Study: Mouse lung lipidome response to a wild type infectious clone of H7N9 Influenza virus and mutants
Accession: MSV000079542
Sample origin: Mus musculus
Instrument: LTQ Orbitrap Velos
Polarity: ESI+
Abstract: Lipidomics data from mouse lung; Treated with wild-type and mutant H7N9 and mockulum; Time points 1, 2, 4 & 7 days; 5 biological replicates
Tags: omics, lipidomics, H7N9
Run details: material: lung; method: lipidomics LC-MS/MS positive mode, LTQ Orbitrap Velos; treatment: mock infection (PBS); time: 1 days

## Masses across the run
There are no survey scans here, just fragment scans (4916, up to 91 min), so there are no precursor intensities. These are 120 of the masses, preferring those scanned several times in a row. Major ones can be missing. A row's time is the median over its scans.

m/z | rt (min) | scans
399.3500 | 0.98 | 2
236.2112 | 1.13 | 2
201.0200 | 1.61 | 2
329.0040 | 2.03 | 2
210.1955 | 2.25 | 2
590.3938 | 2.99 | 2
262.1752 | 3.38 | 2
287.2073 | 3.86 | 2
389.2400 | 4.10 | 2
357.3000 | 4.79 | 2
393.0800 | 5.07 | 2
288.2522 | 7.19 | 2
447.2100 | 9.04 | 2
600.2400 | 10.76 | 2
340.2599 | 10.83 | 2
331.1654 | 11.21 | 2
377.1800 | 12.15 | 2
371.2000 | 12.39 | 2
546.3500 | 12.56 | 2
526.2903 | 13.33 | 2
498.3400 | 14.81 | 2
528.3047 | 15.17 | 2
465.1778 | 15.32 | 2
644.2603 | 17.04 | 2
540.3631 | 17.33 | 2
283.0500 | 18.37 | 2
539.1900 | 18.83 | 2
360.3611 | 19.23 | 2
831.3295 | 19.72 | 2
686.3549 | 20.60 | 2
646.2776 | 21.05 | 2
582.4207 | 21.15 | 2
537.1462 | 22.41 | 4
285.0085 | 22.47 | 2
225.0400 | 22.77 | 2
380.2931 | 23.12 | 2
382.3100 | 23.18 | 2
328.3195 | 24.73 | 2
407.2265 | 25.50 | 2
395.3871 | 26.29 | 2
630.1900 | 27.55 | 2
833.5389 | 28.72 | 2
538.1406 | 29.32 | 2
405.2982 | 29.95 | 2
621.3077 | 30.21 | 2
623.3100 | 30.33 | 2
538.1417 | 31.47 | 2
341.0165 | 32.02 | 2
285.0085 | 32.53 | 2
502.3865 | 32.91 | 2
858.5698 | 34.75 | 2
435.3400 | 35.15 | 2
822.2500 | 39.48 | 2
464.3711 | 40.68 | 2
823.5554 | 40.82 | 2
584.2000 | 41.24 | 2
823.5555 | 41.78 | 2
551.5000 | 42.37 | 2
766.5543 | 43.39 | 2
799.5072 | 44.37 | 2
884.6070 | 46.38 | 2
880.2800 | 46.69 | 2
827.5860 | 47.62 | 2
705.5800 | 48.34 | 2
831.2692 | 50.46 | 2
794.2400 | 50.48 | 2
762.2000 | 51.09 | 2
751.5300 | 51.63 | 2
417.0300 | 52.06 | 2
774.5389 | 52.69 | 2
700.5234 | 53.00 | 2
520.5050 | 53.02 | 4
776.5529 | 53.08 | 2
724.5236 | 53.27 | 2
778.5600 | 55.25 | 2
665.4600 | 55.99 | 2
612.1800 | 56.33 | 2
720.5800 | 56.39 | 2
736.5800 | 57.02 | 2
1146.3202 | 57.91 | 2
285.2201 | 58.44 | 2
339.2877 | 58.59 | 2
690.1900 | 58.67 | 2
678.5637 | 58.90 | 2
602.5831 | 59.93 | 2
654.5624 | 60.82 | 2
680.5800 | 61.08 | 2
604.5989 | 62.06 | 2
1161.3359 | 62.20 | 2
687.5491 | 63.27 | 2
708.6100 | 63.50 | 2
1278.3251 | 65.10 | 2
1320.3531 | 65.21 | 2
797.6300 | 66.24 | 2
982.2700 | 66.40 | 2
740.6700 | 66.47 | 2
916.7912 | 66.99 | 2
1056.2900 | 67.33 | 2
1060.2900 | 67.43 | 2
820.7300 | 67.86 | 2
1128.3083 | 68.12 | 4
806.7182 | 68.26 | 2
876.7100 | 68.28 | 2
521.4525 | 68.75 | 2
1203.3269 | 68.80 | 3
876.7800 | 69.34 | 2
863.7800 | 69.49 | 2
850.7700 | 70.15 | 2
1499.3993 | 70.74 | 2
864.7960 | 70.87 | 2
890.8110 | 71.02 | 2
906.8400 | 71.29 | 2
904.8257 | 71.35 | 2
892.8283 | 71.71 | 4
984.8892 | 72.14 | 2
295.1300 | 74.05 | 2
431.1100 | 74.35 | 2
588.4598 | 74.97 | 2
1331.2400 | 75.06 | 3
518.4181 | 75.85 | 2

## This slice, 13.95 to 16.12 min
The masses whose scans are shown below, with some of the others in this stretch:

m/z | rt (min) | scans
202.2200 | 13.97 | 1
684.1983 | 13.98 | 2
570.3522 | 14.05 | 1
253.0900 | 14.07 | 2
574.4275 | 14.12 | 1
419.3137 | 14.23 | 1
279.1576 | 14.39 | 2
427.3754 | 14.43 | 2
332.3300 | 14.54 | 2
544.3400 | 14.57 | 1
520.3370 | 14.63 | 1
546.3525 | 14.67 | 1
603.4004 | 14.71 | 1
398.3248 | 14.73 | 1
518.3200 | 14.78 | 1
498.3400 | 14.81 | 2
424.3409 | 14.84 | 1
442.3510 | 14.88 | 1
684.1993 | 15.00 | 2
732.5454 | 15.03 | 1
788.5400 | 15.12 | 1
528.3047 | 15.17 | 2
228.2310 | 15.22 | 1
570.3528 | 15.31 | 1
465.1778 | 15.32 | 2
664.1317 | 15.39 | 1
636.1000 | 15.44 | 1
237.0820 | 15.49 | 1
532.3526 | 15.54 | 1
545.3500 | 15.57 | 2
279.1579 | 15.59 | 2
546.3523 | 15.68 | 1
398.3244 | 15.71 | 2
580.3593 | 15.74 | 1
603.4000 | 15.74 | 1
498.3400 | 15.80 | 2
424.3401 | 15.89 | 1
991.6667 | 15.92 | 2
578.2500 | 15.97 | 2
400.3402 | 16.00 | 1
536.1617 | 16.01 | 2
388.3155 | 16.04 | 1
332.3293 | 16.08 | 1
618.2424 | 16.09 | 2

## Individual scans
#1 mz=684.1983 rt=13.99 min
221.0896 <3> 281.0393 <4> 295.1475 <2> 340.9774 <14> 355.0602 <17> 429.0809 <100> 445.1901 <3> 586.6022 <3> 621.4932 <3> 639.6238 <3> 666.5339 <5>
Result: Likely siloxane background ion. This scan alone may not settle the call. (p = 0.93)

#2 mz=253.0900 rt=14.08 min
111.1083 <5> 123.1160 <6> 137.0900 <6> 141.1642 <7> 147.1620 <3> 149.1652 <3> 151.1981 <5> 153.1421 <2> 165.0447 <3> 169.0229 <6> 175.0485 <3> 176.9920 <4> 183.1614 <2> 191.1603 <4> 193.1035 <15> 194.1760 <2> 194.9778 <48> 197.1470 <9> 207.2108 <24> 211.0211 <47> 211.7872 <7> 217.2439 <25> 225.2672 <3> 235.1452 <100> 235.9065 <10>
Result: Small ions: 169.0229 C6H5N2O4+, 123.1160 C9H15+. Formula: undetermined. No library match.

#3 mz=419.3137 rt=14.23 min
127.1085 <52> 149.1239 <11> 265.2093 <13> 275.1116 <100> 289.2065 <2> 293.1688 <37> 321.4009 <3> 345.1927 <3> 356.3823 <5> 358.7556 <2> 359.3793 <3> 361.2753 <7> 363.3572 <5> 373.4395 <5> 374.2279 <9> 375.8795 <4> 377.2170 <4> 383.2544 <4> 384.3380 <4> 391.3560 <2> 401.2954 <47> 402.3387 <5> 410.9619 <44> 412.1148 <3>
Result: Tentative composition C26H43O4+. This scan alone may not settle the call. Some main peaks are unassigned, so the spectrum may be mixed.

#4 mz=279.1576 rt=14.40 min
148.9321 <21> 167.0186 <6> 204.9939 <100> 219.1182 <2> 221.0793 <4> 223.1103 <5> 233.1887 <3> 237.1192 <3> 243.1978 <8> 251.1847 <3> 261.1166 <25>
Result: Ion formula C16H23O4+; adduct and structure open. This scan alone may not settle the call. Some main peaks are unassigned, so the spectrum may be mixed.

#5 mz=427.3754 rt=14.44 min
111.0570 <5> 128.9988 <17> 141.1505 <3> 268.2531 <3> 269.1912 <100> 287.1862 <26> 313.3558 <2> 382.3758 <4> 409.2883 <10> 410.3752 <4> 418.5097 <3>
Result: Ion formula C26H51O4+; adduct and structure open. This scan alone may not settle the call. Some main peaks are unassigned, so the spectrum may be mixed.

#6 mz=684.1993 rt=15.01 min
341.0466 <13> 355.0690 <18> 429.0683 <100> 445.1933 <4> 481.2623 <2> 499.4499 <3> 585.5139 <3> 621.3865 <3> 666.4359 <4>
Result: Likely siloxane background ion. This scan alone may not settle the call. (p = 0.93)

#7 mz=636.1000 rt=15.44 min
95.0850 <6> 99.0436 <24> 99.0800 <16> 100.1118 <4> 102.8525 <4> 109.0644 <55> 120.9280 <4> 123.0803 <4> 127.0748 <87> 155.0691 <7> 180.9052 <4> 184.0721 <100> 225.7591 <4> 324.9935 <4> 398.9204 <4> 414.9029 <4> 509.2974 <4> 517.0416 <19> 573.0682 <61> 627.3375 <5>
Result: Small ions: 127.0748 C7H11O2+, 109.0644 C7H9O+, 99.0800 C6H11O+, 99.0436 C5H7O2+, 95.0850 C7H11+. Formula: undetermined. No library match.

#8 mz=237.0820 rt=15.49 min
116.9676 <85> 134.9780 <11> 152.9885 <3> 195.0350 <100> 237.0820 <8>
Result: Likely inorganic or metal-containing ion. (p = 0.93)

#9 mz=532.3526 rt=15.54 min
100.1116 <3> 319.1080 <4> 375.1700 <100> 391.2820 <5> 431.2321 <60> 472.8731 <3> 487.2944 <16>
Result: Neutral losses: C2H7N to 487.2944. Formula candidates: C31H51NO4P+ 0.29. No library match.

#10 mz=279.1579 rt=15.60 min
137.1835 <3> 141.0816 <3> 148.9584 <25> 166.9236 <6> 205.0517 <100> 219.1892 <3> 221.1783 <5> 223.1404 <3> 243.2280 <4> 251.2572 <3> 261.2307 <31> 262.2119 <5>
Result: Ion formula C16H23O4+; adduct and structure open. This scan alone may not settle the call. Some main peaks are unassigned, so the spectrum may be mixed.

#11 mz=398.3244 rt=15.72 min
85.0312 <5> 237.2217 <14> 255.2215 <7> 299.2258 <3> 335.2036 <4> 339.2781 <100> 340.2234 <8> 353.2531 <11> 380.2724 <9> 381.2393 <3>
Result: Ion formula C23H44NO4+; adduct and structure open. This scan alone may not settle the call.

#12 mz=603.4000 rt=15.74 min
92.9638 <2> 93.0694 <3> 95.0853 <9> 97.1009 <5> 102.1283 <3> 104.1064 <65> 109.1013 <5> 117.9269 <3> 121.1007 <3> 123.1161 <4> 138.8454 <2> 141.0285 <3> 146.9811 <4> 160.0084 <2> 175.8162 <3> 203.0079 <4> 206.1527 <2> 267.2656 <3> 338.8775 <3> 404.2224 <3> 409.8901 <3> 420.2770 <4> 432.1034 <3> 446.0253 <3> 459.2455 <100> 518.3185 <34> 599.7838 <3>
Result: Small ions: 109.1013 C8H13+, 104.1064 C5H14NO+, 95.0853 C7H11+. Formula: undetermined. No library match.

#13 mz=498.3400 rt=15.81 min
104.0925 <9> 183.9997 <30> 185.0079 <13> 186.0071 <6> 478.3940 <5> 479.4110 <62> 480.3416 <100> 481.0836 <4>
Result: Tentative composition C27H48NO7+. This scan alone may not settle the call. Some main peaks are unassigned, so the spectrum may be mixed.

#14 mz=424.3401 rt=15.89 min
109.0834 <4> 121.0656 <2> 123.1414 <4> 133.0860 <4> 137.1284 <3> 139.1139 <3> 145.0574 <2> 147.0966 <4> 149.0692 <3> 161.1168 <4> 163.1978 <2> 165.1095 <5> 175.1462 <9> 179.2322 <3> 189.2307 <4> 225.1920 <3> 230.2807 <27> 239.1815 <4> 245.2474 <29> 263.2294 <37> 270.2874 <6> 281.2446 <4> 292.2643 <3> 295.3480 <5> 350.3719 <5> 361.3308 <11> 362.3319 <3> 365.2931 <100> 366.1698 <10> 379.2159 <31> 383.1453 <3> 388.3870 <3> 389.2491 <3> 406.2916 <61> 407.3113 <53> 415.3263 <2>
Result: Tentative composition C25H46NO4+.

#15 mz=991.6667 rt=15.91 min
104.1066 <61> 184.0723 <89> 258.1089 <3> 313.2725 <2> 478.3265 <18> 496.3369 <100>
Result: Ion formula C48H101N2O14P2+; adduct and structure open. (p = 0.99). Class: Glycerophospholipids.
Fragment ions: 104.1066 C5H14NO+ | 184.0723 C5H15NO4P+ | 478.3265 C24H49NO6P+ | 496.3369 C24H51NO7P+

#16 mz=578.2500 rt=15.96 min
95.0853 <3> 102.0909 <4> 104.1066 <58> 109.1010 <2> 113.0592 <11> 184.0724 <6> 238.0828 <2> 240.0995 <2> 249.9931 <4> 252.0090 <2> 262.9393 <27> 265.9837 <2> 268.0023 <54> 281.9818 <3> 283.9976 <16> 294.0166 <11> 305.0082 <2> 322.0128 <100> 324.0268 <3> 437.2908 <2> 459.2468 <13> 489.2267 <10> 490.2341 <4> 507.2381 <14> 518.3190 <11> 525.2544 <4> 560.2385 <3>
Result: Small ions: 113.0592 C6H9O2+, 104.1066 C5H14NO+. Formula: undetermined. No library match.

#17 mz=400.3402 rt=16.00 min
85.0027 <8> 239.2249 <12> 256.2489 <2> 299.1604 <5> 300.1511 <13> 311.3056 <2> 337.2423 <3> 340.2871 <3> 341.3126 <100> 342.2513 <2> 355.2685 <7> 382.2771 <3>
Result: Tentative composition C23H46NO4+. Some main peaks are unassigned, so the spectrum may be mixed.

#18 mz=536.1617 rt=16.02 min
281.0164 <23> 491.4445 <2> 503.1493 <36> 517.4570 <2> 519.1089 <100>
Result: Likely siloxane background ion. This scan alone may not settle the call. (p = 0.93)

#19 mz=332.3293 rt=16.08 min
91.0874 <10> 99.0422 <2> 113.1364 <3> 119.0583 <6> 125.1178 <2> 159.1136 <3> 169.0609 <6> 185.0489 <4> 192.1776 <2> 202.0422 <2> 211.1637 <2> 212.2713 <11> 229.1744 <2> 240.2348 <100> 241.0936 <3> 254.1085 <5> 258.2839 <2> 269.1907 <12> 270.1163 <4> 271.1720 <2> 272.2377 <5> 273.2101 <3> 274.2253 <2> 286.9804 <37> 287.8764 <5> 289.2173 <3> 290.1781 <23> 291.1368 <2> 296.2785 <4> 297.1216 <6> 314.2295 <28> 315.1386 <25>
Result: Tentative composition C23H42N+.

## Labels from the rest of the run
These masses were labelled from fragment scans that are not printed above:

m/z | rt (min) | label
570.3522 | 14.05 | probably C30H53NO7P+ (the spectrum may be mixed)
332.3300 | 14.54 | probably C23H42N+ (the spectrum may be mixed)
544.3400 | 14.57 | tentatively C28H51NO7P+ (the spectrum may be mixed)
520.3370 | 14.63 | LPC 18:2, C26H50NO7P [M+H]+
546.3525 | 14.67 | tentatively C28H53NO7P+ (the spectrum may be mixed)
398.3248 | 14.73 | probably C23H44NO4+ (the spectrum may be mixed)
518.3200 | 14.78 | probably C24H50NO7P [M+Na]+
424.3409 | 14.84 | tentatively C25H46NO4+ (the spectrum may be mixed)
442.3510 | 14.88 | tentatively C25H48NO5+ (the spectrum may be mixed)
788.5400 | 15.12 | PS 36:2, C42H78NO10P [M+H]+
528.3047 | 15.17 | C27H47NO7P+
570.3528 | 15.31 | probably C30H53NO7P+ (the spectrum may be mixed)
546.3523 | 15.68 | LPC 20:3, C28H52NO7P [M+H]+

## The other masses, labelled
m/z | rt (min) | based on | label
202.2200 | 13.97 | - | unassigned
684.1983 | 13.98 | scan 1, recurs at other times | probably a siloxane background ion (perhaps background, or a peak's tail)
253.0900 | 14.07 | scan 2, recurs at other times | unassigned (perhaps background, or a peak's tail)
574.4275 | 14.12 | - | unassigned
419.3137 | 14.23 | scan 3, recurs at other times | tentatively C26H43O4+ (the spectrum may be mixed) (perhaps background, or a peak's tail)
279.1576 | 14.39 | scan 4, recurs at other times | probably C16H23O4+ (the spectrum may be mixed) (perhaps background, or a peak's tail)
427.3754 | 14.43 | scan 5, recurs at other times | probably C26H51O4+ (the spectrum may be mixed) (perhaps background, or a peak's tail)
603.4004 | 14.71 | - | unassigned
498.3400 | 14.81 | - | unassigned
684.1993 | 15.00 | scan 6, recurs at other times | probably a siloxane background ion (perhaps background, or a peak's tail)
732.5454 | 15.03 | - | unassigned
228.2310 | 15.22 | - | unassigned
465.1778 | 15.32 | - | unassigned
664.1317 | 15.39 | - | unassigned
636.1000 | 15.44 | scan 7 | unassigned
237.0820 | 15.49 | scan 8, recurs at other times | probably an inorganic or metal-containing ion (perhaps background, or a peak's tail)
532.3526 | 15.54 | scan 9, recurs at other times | unassigned (perhaps background, or a peak's tail)
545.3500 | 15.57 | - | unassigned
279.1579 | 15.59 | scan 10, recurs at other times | probably C16H23O4+ (the spectrum may be mixed) (perhaps background, or a peak's tail)
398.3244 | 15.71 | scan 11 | probably C23H44NO4+
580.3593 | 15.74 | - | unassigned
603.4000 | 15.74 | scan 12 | unassigned
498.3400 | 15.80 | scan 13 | tentatively C27H48NO7+ (the spectrum may be mixed)
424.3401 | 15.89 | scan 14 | tentatively C25H46NO4+
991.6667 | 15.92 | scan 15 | C48H101N2O14P2+
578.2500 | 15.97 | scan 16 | unassigned
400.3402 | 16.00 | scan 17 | tentatively C23H46NO4+ (the spectrum may be mixed)
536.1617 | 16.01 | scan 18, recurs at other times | probably a siloxane background ion (perhaps background, or a peak's tail)
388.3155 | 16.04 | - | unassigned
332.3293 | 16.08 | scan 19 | tentatively C23H42N+
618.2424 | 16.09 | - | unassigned